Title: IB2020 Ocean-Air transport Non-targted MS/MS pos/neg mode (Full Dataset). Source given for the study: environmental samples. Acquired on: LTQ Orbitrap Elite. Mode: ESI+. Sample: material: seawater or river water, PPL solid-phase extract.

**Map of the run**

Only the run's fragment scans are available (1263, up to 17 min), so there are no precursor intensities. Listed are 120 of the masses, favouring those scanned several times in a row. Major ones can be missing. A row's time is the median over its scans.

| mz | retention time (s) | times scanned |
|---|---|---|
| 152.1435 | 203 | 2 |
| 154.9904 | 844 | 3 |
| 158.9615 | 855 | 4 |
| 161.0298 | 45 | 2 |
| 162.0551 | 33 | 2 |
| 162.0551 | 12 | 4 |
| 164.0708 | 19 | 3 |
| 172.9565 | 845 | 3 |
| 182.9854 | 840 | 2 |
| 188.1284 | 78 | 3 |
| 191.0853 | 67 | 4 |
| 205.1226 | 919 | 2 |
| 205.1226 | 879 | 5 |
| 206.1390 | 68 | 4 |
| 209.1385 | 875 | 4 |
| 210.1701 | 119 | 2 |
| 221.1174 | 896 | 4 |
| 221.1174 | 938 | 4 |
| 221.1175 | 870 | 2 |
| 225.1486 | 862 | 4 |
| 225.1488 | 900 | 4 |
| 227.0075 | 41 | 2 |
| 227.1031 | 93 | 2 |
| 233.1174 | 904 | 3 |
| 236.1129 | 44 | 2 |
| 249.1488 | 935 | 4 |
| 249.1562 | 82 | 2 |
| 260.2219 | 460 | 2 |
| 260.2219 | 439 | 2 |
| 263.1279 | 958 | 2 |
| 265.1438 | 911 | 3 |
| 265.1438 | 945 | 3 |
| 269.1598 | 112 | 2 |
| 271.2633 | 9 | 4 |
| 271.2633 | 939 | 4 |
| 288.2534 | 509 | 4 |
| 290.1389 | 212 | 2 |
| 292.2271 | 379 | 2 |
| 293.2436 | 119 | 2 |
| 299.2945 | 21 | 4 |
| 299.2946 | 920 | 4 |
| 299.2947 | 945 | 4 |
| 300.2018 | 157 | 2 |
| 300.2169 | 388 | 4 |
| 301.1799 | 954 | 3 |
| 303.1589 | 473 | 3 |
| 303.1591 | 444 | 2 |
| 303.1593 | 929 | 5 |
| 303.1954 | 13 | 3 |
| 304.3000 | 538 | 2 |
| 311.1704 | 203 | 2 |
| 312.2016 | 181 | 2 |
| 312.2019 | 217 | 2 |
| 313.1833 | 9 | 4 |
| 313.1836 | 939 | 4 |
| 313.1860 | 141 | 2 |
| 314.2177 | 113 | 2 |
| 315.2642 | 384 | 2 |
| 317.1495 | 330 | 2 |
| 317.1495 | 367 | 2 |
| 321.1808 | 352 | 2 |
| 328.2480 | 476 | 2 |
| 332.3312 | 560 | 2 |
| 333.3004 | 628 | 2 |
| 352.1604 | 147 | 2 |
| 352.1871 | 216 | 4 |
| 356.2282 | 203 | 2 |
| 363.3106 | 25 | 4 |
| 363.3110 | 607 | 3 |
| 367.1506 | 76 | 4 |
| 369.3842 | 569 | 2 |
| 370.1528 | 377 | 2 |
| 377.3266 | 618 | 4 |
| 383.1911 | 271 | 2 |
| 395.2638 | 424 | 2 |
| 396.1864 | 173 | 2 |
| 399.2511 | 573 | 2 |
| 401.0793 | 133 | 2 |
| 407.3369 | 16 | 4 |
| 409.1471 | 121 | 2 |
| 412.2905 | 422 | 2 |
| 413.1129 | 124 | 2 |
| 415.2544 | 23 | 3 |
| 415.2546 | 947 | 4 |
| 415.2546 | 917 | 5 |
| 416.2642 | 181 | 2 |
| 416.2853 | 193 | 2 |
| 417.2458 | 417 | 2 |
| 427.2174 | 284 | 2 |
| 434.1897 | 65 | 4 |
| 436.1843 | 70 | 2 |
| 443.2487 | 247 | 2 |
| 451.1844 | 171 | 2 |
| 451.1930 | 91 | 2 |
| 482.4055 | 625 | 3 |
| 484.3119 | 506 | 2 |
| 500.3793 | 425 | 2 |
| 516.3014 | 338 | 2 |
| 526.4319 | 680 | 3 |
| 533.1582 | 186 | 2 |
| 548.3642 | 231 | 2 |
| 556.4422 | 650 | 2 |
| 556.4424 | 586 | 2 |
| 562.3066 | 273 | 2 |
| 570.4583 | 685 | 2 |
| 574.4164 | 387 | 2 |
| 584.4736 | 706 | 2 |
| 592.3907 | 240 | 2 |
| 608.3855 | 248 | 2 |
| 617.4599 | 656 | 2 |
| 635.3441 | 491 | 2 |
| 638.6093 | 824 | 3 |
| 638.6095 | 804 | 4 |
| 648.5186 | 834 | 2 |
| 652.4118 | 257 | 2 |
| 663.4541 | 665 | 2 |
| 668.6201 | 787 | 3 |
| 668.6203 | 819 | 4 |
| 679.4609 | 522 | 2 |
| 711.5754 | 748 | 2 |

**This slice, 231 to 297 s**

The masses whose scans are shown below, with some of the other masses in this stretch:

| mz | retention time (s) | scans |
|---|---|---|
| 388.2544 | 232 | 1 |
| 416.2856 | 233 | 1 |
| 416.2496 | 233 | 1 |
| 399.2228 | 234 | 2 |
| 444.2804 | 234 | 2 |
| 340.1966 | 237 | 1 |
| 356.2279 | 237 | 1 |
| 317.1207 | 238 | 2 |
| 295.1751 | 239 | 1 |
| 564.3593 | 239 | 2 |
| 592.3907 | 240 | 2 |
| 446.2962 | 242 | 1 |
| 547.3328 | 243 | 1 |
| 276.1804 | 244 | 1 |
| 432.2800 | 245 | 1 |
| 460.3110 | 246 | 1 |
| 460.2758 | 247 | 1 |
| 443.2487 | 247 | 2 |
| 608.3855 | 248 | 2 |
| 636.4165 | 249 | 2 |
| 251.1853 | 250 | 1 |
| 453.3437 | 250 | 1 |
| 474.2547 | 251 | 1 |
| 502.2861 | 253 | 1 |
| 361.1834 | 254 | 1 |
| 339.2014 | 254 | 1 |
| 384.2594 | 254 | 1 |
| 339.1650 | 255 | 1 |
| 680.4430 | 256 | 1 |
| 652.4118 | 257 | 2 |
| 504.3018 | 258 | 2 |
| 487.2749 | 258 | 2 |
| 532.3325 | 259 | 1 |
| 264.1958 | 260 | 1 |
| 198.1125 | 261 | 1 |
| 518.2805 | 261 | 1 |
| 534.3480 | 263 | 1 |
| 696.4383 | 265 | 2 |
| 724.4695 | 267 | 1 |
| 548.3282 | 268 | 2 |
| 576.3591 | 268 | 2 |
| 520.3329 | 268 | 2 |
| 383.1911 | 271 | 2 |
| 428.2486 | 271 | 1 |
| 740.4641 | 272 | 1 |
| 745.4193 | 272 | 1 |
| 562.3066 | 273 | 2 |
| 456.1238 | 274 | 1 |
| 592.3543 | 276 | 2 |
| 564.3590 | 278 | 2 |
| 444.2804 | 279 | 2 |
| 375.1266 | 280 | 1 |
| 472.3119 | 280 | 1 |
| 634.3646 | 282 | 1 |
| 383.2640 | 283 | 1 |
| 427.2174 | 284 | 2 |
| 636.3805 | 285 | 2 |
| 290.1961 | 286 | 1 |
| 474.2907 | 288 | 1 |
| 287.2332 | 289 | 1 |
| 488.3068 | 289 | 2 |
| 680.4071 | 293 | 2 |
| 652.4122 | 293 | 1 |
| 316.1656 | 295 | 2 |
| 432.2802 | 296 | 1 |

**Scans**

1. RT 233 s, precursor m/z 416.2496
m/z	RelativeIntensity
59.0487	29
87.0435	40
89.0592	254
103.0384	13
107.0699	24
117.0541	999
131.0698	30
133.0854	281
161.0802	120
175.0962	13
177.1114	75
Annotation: Likely COC(=O)COCCOCCOCCOCCOCCOCCOCCO (C17H34O10, [M+NH4]+).
Structure candidates for C17H34O10 [M+NH4]+, most likely first:
COC(=O)COCCOCCOCCOCCOCCOCCOCCO (70%)
O=C(O)CCOCCOCCOCCOCCOCCOCCOCCO (4%)
not listed (26%)
Assigned peaks:
177.1114 C8H17O4+
161.0802 C7H13O4+
133.0854 C6H13O3+
117.0541 C5H9O3+
89.0592 C4H9O2+
87.0435 C4H7O2+

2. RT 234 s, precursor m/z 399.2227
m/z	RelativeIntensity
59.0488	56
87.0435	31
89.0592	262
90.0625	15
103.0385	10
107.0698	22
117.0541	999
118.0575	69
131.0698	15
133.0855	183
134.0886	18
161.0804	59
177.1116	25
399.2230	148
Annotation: Appears at about the same time as scan 1, and the two masses fit one molecule, C17H34O10, as [M+NH4]+ there and [M+H]+ here. Tentatively COC(=O)COCCOCCOCCOCCOCCOCCOCCO (C17H34O10, [M+H]+).
Structure candidates for C17H34O10 [M+H]+, most likely first:
COC(=O)COCCOCCOCCOCCOCCOCCOCCO (60%)
O=C(O)CCOCCOCCOCCOCCOCCOCCOCCO (5%)
not listed (35%)
Assigned peaks:
399.2230 C17H35O10+ (precursor)
161.0804 C7H13O4+
133.0855 C6H13O3+
117.0541 C5H9O3+
89.0592 C4H9O2+
59.0488 C3H7O+

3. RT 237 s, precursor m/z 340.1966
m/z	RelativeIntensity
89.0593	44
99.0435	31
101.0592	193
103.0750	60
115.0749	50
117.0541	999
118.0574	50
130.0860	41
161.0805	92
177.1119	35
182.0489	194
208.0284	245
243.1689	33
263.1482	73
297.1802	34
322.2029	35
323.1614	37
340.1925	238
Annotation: C14H30NO8+; most likely C14H26O8 as [M+NH4]+. No structure assigned.
Structure candidates for C14H26O8 [M+NH4]+, most likely first:
CCOC(=O)CCOCCOCCOCCOCCC(=O)O (20%)
CCOC(=O)CCOCCOCCOCCOCC(=O)OC (13%)
not listed (67%)
Assigned peaks:
340.1925 C14H30NO8+ (precursor)
263.1482 C12H23O6+
161.0805 C7H13O4+
117.0541 C5H9O3+
115.0749 C6H11O2+
103.0750 C5H11O2+
101.0592 C5H9O2+
89.0593 C4H9O2+

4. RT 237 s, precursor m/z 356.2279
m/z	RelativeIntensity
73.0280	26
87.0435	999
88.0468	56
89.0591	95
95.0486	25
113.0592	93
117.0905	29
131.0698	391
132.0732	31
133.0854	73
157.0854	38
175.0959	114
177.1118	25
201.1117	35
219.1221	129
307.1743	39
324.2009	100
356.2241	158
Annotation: C15H34NO8+; most likely C15H30O8 as [M+NH4]+. No structure assigned.
Assigned peaks:
356.2241 C15H34NO8+ (precursor)
324.2009 C14H30NO7+
175.0959 C8H15O4+
133.0854 C6H13O3+
131.0698 C6H11O3+
113.0592 C6H9O2+
89.0591 C4H9O2+
87.0435 C4H7O2+

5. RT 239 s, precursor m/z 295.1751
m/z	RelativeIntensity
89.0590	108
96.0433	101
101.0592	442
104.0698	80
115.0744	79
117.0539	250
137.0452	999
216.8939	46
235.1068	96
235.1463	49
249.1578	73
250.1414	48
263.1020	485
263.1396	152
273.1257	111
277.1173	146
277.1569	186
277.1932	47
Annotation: Fragments with one fitting formula: 137.0452 C5H5N4O+, 117.0539 C5H9O3+, 104.0698 C4H10NO2+, 101.0592 C5H9O2+, 89.0590 C4H9O2+.

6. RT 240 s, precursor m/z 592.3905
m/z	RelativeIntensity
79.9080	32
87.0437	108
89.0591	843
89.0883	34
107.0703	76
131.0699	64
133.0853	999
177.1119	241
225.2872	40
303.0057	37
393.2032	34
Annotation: C26H58NO13+; most likely C26H54O13 as [M+NH4]+. No structure assigned.
Structure candidates for C26H54O13 [M+NH4]+, most likely first:
CCOCCOCCOCCOCCOCCOCCOCCOCCOCCOCCOCCOCCO (43%)
OCCOCCOCCOCCOCCOCCCCOCCOCCOCCOCCOCCOCCO (5%)
not listed (52%)
Assigned peaks:
177.1119 C8H17O4+
133.0853 C6H13O3+
131.0699 C6H11O3+
107.0703 C4H11O3+
89.0591 C4H9O2+
87.0437 C4H7O2+

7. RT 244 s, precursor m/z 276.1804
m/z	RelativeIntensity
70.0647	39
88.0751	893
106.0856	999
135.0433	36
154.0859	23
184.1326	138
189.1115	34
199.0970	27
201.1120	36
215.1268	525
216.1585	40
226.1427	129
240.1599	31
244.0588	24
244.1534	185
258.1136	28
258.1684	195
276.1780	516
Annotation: C13H26NO5+; most likely C13H25NO5 as [M+H]+. No structure assigned.
Structure candidates for C13H25NO5 [M+H]+, most likely first:
O=C(O)CCCCCCCC(=O)OCCNCCO (in silico) (19%)
O=C(O)CCCCCCCC(=O)N(CCO)CCO (in silico) (5%)
not listed (76%)
Assigned peaks:
276.1780 C13H26NO5+ (precursor)
258.1684 C13H24NO4+
244.1534 C12H22NO4+
226.1427 C12H20NO3+
215.1268 C11H19O4+
184.1326 C10H18NO2+
106.0856 C4H12NO2+
88.0751 C4H10NO+

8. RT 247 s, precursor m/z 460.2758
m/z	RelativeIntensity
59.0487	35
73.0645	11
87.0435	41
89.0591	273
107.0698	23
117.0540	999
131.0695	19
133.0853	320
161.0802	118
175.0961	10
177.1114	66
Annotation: Likely COC(=O)COCCOCCOCCOCCOCCOCCOCCOCCO (C19H38O11, [M+NH4]+).
Structure candidates for C19H38O11 [M+NH4]+, most likely first:
COC(=O)COCCOCCOCCOCCOCCOCCOCCOCCO (74%)
O=C(O)CCOCCOCCOCCOCCOCCOCCOCCOCCO (5%)
not listed (21%)
Assigned peaks:
177.1114 C8H17O4+
161.0802 C7H13O4+
133.0853 C6H13O3+
117.0540 C5H9O3+
89.0591 C4H9O2+
87.0435 C4H7O2+

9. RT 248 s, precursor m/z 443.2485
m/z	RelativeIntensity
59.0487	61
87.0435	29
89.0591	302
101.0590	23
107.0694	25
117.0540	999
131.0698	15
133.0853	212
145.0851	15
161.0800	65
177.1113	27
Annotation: Elutes with scan 8, and together they fit one molecule, C19H38O11, as [M+NH4]+ there and [M+H]+ here. That would make the ion C19H39O11+.
Structure candidates for C19H38O11 [M+H]+, most likely first:
COC(=O)COCCOCCOCCOCCOCCOCCOCCOCCO (43%)
O=C(O)CCOCCOCCOCCOCCOCCOCCOCCOCCO (10%)
not listed (47%)
Assigned peaks:
161.0800 C7H13O4+
133.0853 C6H13O3+
117.0540 C5H9O3+
89.0591 C4H9O2+
59.0487 C3H7O+

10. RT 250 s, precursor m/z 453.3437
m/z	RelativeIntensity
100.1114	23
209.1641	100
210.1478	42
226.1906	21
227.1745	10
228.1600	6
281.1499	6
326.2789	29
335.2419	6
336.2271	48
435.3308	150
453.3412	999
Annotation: The ion is C24H45N4O4+.
Assigned peaks:
453.3412 C24H45N4O4+ (precursor)
435.3308 C24H43N4O3+
336.2271 C18H30N3O3+
335.2419 C18H31N4O2+
326.2789 C18H36N3O2+
227.1745 C12H23N2O2+
226.1906 C12H24N3O+
210.1478 C12H20NO2+
209.1641 C12H21N2O+
100.1114 C6H14N+

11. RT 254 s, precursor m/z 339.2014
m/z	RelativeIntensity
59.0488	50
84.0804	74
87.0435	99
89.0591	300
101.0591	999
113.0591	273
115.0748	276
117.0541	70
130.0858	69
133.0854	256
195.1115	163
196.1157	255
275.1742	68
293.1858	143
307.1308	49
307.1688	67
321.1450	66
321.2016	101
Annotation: Candidate ion formulas, none certain: C15H31O8+, score 0.42. Fragments with one fitting formula: 133.0854 C6H13O3+, 130.0858 C6H12NO2+, 117.0541 C5H9O3+, 115.0748 C6H11O2+, 113.0591 C6H9O2+, 89.0591 C4H9O2+, 87.0435 C4H7O2+, 84.0804 C5H10N+. Commonly read as 133.0854 (polyethylene glycol unit), 89.0591 (polyethylene glycol unit), though other structures fit.

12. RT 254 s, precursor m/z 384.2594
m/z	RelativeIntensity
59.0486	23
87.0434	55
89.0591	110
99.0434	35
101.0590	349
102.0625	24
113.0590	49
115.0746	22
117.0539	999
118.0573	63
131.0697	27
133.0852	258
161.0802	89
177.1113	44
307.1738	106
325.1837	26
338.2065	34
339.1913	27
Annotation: C17H38NO8+; most likely C17H34O8 as [M+NH4]+. No structure assigned.
Structure candidates for C17H34O8 [M+NH4]+, most likely first:
COC(=O)CCOCCOCCOCCOCCOCCOC(C)C (11%)
not listed (89%)
Assigned peaks:
307.1738 C14H27O7+
177.1113 C8H17O4+
161.0802 C7H13O4+
133.0852 C6H13O3+
117.0539 C5H9O3+
113.0590 C6H9O2+
101.0590 C5H9O2+
89.0591 C4H9O2+
87.0434 C4H7O2+

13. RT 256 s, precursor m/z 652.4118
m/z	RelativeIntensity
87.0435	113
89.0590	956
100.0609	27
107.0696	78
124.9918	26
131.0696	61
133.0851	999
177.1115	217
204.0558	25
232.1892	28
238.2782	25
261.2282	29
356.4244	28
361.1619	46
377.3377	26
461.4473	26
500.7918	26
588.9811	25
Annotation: Likely HO-PEG14-OH, OCCOCCOCCOCCOCCOCCOCCOCCOCCOCCOCCOCCOCCOCCO (C28H58O15, [M+NH4]+). Class: Organooxygen compounds.
Structure candidates for C28H58O15 [M+NH4]+, most likely first:
HO-PEG14-OH, OCCOCCOCCOCCOCCOCCOCCOCCOCCOCCOCCOCCOCCOCCO (85%)
not listed (15%)
Assigned peaks:
177.1115 C8H17O4+
133.0851 C6H13O3+
131.0696 C6H11O3+
107.0696 C4H11O3+
89.0590 C4H9O2+
87.0435 C4H7O2+

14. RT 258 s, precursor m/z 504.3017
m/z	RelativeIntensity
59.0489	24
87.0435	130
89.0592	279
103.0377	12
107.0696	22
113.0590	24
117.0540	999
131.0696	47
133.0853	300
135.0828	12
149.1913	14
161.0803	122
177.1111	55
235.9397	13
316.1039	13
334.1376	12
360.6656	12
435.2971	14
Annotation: Likely COC(=O)COCCOCCOCCOCCOCCOCCOCCOCCOCCO (C21H42O12, [M+NH4]+).
Structure candidates for C21H42O12 [M+NH4]+, most likely first:
COC(=O)COCCOCCOCCOCCOCCOCCOCCOCCOCCO (78%)
not listed (22%)
Assigned peaks:
177.1111 C8H17O4+
161.0803 C7H13O4+
133.0853 C6H13O3+
131.0696 C6H11O3+
117.0540 C5H9O3+
89.0592 C4H9O2+
87.0435 C4H7O2+

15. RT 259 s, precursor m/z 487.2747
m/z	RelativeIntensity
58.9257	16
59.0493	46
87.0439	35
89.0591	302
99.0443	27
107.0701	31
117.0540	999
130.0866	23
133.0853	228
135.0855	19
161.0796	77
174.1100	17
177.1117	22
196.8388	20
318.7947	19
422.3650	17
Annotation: Elutes with scan 14, and the two masses fit one molecule, C21H42O12, as [M+NH4]+ there and [M+H]+ here. Tentatively COC(=O)COCCOCCOCCOCCOCCOCCOCCOCCOCCO (C21H42O12, [M+H]+).
Structure candidates for C21H42O12 [M+H]+, most likely first:
COC(=O)COCCOCCOCCOCCOCCOCCOCCOCCOCCO (63%)
O=C(O)CCOCCOCCOCCOCCOCCOCCOCCOCCOCCO (7%)
not listed (30%)
Assigned peaks:
161.0796 C7H13O4+
133.0853 C6H13O3+
117.0540 C5H9O3+
89.0591 C4H9O2+
59.0493 C3H7O+

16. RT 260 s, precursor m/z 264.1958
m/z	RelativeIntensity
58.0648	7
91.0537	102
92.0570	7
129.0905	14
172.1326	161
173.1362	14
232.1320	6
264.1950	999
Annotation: C16H26NO2+; most likely C16H26NO2 as [M]+. No structure assigned.
Structure candidates, most likely first:
COC(=O)CCCCC[N+](C)(C)Cc1ccccc1 as [M]+ (in silico) (21%)
methyl 6-[benzyl(ethyl)amino]hexanoate, CCN(CCCCCC(=O)OC)Cc1ccccc1 as [M+H]+ (9%)
not listed (70%)
Assigned peaks:
264.1950 C16H26NO2+ (precursor)
172.1326 C9H18NO2+
129.0905 C7H13O2+
91.0537 C7H7+
58.0648 C3H8N+

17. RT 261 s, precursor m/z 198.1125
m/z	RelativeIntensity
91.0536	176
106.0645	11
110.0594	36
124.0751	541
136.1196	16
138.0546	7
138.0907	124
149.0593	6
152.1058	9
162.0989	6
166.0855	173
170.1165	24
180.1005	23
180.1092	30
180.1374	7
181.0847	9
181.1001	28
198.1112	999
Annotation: C10H16NO3+; most likely C10H15NO3 as [M+H]+. No structure assigned.
Assigned peaks:
198.1112 C10H16NO3+ (precursor)
180.1005 C10H14NO2+
170.1165 C9H16NO2+
166.0855 C9H12NO2+
138.0907 C8H12NO+
124.0751 C7H10NO+
110.0594 C6H8NO+
91.0536 C7H7+

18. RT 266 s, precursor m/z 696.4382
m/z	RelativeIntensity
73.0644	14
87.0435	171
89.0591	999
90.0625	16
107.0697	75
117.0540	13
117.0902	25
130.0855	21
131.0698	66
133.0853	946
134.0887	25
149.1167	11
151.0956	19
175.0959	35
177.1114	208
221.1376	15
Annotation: Likely HO-PEG15-OH, OCCOCCOCCOCCOCCOCCOCCOCCOCCOCCOCCOCCOCCOCCOCCO (C30H62O16, [M+NH4]+). Class: Organooxygen compounds.
Structure candidates for C30H62O16 [M+NH4]+, most likely first:
HO-PEG15-OH, OCCOCCOCCOCCOCCOCCOCCOCCOCCOCCOCCOCCOCCOCCOCCO (89%)
not listed (11%)
Assigned peaks:
177.1114 C8H17O4+
133.0853 C6H13O3+
131.0698 C6H11O3+
107.0697 C4H11O3+
89.0591 C4H9O2+
87.0435 C4H7O2+

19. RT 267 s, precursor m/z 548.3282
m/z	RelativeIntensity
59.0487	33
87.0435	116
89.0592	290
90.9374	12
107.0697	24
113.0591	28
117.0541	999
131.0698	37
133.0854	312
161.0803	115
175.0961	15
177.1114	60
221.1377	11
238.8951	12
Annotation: Likely COC(=O)COCCOCCOCCOCCOCCOCCOCCOCCOCCOCCO (C23H46O13, [M+NH4]+).
Structure candidates for C23H46O13 [M+NH4]+, most likely first:
COC(=O)COCCOCCOCCOCCOCCOCCOCCOCCOCCOCCO (73%)
O=C(O)CCOCCOCCOCCOCCOCCOCCOCCOCCOCCOCCO (4%)
not listed (23%)
Assigned peaks:
177.1114 C8H17O4+
161.0803 C7H13O4+
133.0854 C6H13O3+
117.0541 C5H9O3+
89.0592 C4H9O2+
87.0435 C4H7O2+

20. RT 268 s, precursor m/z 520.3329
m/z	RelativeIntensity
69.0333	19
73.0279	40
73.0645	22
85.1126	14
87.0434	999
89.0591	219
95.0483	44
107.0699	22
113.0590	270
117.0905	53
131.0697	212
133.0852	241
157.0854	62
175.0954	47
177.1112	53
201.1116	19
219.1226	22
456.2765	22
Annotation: Likely undecaethylene glycol, OCCOCCOCCOCCOCCOCCOCCOCCOCCOCCOCCO (C22H46O12, [M+NH4]+). Class: Organooxygen compounds.
Structure candidates for C22H46O12 [M+NH4]+, most likely first:
undecaethylene glycol, OCCOCCOCCOCCOCCOCCOCCOCCOCCOCCOCCO (71%)
not listed (29%)
Assigned peaks:
177.1112 C8H17O4+
175.0954 C8H15O4+
157.0854 C8H13O3+
133.0852 C6H13O3+
131.0697 C6H11O3+
117.0905 C6H13O2+
113.0590 C6H9O2+
95.0483 C6H7O+
89.0591 C4H9O2+
87.0434 C4H7O2+

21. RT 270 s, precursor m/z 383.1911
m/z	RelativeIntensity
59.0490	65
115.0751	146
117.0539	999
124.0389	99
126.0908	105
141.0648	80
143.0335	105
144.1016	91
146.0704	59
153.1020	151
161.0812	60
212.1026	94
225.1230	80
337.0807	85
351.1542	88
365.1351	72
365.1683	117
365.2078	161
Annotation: C16H31O10+; most likely C16H30O10 as [M+H]+. No structure assigned. Class: Carboxylic acids and derivatives.
Structure candidates for C16H30O10 [M+H]+, most likely first:
O=C(O)CCOCCOCCOCCOCCOCCOCCC(=O)O (38%)
COC(=O)COCCOCCOCCOCCOCCOCC(=O)OC (7%)
COC(=O)COCCOCCOCCOCCOCCOCCC(=O)O (7%)
COCC(COC)OC(=O)COCCCOCC(COC)OC(=O)OC (3%)
not listed (45%)
Assigned peaks:
143.0335 C6H7O4+
117.0539 C5H9O3+
115.0751 C6H11O2+
59.0490 C3H7O+

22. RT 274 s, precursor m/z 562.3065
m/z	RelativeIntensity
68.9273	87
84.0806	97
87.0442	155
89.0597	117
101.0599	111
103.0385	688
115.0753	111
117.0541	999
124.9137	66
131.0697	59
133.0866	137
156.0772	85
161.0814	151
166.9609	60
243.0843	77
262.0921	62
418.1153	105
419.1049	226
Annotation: Tentatively COC(=O)COCCOCCOCCOCCOCCOCCOCCOCCOCCOCC(=O)O (C23H44O14, [M+NH4]+).
Structure candidates for C23H44O14 [M+NH4]+, most likely first:
COC(=O)COCCOCCOCCOCCOCCOCCOCCOCCOCCOCC(=O)O (58%)
not listed (42%)
Assigned peaks:
262.0921 C10H16NO7+
243.0843 C11H15O6+
131.0697 C6H11O3+
117.0541 C5H9O3+
115.0753 C6H11O2+
103.0385 C4H7O3+
101.0599 C5H9O2+
89.0597 C4H9O2+
87.0442 C4H7O2+

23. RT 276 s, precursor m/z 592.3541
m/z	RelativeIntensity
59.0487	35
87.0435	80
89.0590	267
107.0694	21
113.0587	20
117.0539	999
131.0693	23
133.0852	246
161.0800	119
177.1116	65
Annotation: Likely COC(=O)COCCOCCOCCOCCOCCOCCOCCOCCOCCOCCOCCO (C25H50O14, [M+NH4]+).
Structure candidates for C25H50O14 [M+NH4]+, most likely first:
COC(=O)COCCOCCOCCOCCOCCOCCOCCOCCOCCOCCOCCO (74%)
not listed (26%)
Assigned peaks:
177.1116 C8H17O4+
161.0800 C7H13O4+
133.0852 C6H13O3+
117.0539 C5H9O3+
89.0590 C4H9O2+
87.0435 C4H7O2+

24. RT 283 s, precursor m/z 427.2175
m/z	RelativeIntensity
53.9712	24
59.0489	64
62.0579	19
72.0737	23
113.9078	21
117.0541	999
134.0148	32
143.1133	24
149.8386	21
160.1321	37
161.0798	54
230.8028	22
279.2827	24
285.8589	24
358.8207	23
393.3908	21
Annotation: Tentatively O=C(O)CCOCCOCCOCCOCCOCCOCCOCCC(=O)O (C18H34O11, [M+H]+). This scan alone may not settle the call.
Structure candidates for C18H34O11 [M+H]+, most likely first:
O=C(O)CCOCCOCCOCCOCCOCCOCCOCCC(=O)O (60%)
not listed (40%)
Assigned peaks:
161.0798 C7H13O4+
117.0541 C5H9O3+
59.0489 C3H7O+

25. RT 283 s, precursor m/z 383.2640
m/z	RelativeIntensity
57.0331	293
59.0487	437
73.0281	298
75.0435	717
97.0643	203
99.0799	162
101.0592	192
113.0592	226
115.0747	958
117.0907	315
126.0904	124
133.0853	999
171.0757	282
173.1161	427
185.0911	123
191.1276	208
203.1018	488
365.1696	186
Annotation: C18H39O8+; most likely C18H38O8 as [M+H]+. No structure assigned. Class: Organooxygen compounds.
Assigned peaks:
191.1276 C9H19O4+
173.1161 C9H17O3+
133.0853 C6H13O3+
117.0907 C6H13O2+
115.0747 C6H11O2+
113.0592 C6H9O2+
101.0592 C5H9O2+
99.0799 C6H11O+
97.0643 C6H9O+
75.0435 C3H7O2+
73.0281 C3H5O2+
59.0487 C3H7O+
57.0331 C3H5O+

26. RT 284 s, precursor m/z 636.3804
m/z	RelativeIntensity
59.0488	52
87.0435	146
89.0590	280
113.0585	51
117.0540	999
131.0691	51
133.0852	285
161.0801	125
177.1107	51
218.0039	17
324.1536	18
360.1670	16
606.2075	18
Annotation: Likely COC(=O)COCCOCCOCCOCCOCCOCCOCCOCCOCCOCCOCCOCCO (C27H54O15, [M+NH4]+).
Structure candidates for C27H54O15 [M+NH4]+, most likely first:
COC(=O)COCCOCCOCCOCCOCCOCCOCCOCCOCCOCCOCCOCCO (74%)
O=C(O)CCOCCOCCOCCOCCOCCOCCOCCOCCOCCOCCOCCOCCO (6%)
not listed (20%)
Assigned peaks:
177.1107 C8H17O4+
161.0801 C7H13O4+
133.0852 C6H13O3+
131.0691 C6H11O3+
117.0540 C5H9O3+
113.0585 C6H9O2+
89.0590 C4H9O2+
87.0435 C4H7O2+
59.0488 C3H7O+

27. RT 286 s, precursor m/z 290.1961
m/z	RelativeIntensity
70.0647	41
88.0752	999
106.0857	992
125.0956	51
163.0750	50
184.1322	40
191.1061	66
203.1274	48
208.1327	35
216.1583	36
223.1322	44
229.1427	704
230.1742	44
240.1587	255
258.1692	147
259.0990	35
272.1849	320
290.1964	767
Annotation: C14H28NO5+; most likely C14H27NO5 as [M+H]+. No structure assigned.
Structure candidates for C14H27NO5 [M+H]+, most likely first:
O=C(O)CCCCCCCCC(=O)OCCNCCO (in silico) (11%)
not listed (89%)
Assigned peaks:
290.1964 C14H28NO5+ (precursor)
272.1849 C14H26NO4+
258.1692 C13H24NO4+
240.1587 C13H22NO3+
230.1742 C12H24NO3+
229.1427 C12H21O4+
223.1322 C13H19O3+
203.1274 C10H19O4+
191.1061 C12H15O2+
125.0956 C8H13O+
106.0857 C4H12NO2+
88.0752 C4H10NO+
70.0647 C4H8N+

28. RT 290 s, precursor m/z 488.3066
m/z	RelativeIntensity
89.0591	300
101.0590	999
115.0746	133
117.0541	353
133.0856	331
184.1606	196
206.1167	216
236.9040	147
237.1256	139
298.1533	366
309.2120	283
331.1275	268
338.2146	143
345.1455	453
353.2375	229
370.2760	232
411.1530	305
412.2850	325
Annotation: Ion formula probably C21H46NO11+.
Assigned peaks:
338.2146 C15H32NO7+
237.1256 C17H17O+
206.1167 C12H16NO2+
133.0856 C6H13O3+
117.0541 C5H9O3+
115.0746 C6H11O2+
101.0590 C5H9O2+
89.0591 C4H9O2+

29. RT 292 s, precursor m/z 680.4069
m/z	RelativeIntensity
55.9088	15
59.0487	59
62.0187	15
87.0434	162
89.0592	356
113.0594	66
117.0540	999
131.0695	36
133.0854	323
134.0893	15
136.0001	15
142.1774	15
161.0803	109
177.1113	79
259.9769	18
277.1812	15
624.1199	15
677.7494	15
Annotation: Tentatively COC(=O)COCCOCCOCCOCCOCCOCCOCCOCCOCCOCCOCCOCCOCCO (C29H58O16, [M+NH4]+).
Structure candidates for C29H58O16 [M+NH4]+, most likely first:
COC(=O)COCCOCCOCCOCCOCCOCCOCCOCCOCCOCCOCCOCCOCCO (68%)
O=C(O)CCOCCOCCOCCOCCOCCOCCOCCOCCOCCOCCOCCOCCOCCO (3%)
not listed (29%)
Assigned peaks:
177.1113 C8H17O4+
161.0803 C7H13O4+
133.0854 C6H13O3+
117.0540 C5H9O3+
113.0594 C6H9O2+
89.0592 C4H9O2+
87.0434 C4H7O2+
59.0487 C3H7O+

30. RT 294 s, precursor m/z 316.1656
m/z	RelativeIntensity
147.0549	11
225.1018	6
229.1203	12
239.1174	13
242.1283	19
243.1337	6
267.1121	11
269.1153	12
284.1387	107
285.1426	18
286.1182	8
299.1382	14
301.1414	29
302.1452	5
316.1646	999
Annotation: C17H22N3O3+; most likely C17H21N3O3 as [M+H]+. No structure assigned.
Assigned peaks:
316.1646 C17H22N3O3+ (precursor)
301.1414 C16H19N3O3+•
299.1382 C17H19N2O3+
286.1182 C15H16N3O3+
284.1387 C16H18N3O2+
267.1121 C16H15N2O2+
242.1283 C14H16N3O+
239.1174 C15H15N2O+
225.1018 C14H13N2O+
147.0549 C8H7N2O+

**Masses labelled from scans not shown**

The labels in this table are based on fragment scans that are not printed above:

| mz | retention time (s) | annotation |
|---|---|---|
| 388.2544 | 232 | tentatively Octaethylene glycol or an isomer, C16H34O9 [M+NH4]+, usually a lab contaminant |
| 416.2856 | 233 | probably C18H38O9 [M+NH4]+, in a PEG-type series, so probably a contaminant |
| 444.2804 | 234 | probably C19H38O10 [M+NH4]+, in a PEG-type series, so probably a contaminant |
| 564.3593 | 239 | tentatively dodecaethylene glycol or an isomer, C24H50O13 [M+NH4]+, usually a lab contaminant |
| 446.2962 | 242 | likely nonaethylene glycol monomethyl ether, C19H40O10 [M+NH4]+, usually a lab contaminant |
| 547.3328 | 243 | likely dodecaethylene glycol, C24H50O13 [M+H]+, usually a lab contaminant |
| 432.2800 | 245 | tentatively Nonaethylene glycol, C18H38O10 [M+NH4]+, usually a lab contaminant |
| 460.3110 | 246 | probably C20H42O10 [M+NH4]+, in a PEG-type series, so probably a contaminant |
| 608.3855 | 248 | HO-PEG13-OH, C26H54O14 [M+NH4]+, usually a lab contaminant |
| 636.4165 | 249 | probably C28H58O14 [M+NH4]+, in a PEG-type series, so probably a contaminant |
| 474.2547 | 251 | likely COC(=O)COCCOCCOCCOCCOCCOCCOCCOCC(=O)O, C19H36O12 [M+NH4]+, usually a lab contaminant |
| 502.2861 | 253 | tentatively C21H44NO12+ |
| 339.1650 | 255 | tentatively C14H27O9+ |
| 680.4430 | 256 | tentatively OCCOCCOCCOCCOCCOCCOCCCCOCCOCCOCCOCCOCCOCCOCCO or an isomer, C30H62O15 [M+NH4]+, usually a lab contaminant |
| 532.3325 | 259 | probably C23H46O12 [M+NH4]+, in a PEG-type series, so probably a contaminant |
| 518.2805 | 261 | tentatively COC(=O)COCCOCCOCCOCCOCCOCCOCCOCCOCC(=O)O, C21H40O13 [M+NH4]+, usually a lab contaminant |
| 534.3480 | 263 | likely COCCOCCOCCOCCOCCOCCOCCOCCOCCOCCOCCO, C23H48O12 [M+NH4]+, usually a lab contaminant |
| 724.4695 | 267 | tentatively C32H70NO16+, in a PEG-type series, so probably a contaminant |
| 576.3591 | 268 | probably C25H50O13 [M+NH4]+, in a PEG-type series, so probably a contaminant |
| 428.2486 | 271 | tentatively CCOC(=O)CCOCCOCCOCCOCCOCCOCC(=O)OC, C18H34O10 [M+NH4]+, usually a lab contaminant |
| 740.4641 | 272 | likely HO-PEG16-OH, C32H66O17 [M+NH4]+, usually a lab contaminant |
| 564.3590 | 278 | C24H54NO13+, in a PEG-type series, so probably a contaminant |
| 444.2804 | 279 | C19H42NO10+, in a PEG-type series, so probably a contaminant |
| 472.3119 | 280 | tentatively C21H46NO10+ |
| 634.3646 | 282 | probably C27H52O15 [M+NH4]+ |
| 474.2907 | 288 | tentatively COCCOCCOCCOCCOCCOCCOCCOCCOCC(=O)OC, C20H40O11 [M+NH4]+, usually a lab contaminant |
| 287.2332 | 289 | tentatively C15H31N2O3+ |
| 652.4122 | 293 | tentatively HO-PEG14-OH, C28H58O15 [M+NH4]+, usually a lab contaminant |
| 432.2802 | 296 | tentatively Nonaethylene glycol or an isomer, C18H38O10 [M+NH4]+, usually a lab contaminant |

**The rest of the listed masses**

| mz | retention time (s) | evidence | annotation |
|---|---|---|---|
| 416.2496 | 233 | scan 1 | likely COC(=O)COCCOCCOCCOCCOCCOCCOCCO, C17H34O10 [M+NH4]+, usually a lab contaminant |
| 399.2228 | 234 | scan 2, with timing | probably [M+H]+ of the molecule that gives 416.2496 (likely COC(=O)COCCOCCOCCOCCOCCOCCOCCO), usually a lab contaminant |
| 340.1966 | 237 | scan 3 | probably C14H26O8 [M+NH4]+ |
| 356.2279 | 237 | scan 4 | probably C15H30O8 [M+NH4]+, in a PEG-type series, so probably a contaminant |
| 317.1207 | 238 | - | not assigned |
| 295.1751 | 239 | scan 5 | not assigned |
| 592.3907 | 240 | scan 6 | probably C26H54O13 [M+NH4]+, in a PEG-type series, so probably a contaminant |
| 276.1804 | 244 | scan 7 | probably C13H25NO5 [M+H]+ |
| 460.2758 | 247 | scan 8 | likely COC(=O)COCCOCCOCCOCCOCCOCCOCCOCCO, C19H38O11 [M+NH4]+, usually a lab contaminant |
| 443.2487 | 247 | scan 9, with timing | probably [M+H]+ of the molecule that gives 460.2758 (likely COC(=O)COCCOCCOCCOCCOCCOCCOCCOCCO), usually a lab contaminant |
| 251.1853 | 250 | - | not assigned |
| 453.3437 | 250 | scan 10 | C24H45N4O4+ |
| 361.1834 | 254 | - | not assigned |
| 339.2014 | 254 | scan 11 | not assigned |
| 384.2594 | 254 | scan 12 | probably C17H34O8 [M+NH4]+ |
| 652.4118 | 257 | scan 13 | likely HO-PEG14-OH, C28H58O15 [M+NH4]+, usually a lab contaminant |
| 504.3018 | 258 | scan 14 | likely COC(=O)COCCOCCOCCOCCOCCOCCOCCOCCOCCO, C21H42O12 [M+NH4]+, usually a lab contaminant |
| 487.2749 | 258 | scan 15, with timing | probably [M+H]+ of the molecule that gives 504.3018 (likely COC(=O)COCCOCCOCCOCCOCCOCCOCCOCCOCCO), usually a lab contaminant |
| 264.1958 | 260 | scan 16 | probably C16H26NO2 [M]+ |
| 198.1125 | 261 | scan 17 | probably C10H15NO3 [M+H]+ |
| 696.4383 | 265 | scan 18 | likely HO-PEG15-OH, C30H62O16 [M+NH4]+, usually a lab contaminant |
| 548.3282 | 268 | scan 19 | likely COC(=O)COCCOCCOCCOCCOCCOCCOCCOCCOCCOCCO, C23H46O13 [M+NH4]+, usually a lab contaminant |
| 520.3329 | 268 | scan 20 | likely undecaethylene glycol, C22H46O12 [M+NH4]+, usually a lab contaminant |
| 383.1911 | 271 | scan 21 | probably C16H30O10 [M+H]+ |
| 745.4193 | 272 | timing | probably [M+Na]+ of the molecule that gives 740.4641 (likely HO-PEG16-OH), usually a lab contaminant |
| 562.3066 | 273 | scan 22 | tentatively COC(=O)COCCOCCOCCOCCOCCOCCOCCOCCOCCOCC(=O)O, C23H44O14 [M+NH4]+, usually a lab contaminant |
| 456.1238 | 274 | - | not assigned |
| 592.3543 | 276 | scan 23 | likely COC(=O)COCCOCCOCCOCCOCCOCCOCCOCCOCCOCCOCCO, C25H50O14 [M+NH4]+, usually a lab contaminant |
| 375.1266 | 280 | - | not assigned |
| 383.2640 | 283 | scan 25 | probably C18H38O8 [M+H]+ |
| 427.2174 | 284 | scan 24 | tentatively O=C(O)CCOCCOCCOCCOCCOCCOCCOCCC(=O)O, C18H34O11 [M+H]+, usually a lab contaminant |
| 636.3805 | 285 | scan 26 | likely COC(=O)COCCOCCOCCOCCOCCOCCOCCOCCOCCOCCOCCOCCO, C27H54O15 [M+NH4]+, usually a lab contaminant |
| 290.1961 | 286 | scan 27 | probably C14H27NO5 [M+H]+ |
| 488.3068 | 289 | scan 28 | tentatively C21H46NO11+, in a PEG-type series, so probably a contaminant |
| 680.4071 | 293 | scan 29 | tentatively COC(=O)COCCOCCOCCOCCOCCOCCOCCOCCOCCOCCOCCOCCOCCO, C29H58O16 [M+NH4]+, usually a lab contaminant |
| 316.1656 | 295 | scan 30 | probably C17H21N3O3 [M+H]+ |

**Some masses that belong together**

- At 233 s, 2 masses probably come from one molecule, likely COC(=O)COCCOCCOCCOCCOCCOCCOCCO (C17H34O10), usually a lab contaminant: 416.2496 [M+NH4]+ and 399.2228 [M+H]+.
- At 247 s, 2 masses probably come from one molecule, likely COC(=O)COCCOCCOCCOCCOCCOCCOCCOCCO (C19H38O11), usually a lab contaminant: 460.2758 [M+NH4]+ and 443.2487 [M+H]+.
- At 258 s, 2 masses probably come from one molecule, likely COC(=O)COCCOCCOCCOCCOCCOCCOCCOCCOCCO (C21H42O12), usually a lab contaminant: 504.3018 [M+NH4]+ and 487.2749 [M+H]+.
- At 272 s, 2 masses probably come from one molecule, likely HO-PEG16-OH (C32H66O17), usually a lab contaminant: 740.4641 [M+NH4]+ and 745.4193 [M+Na]+.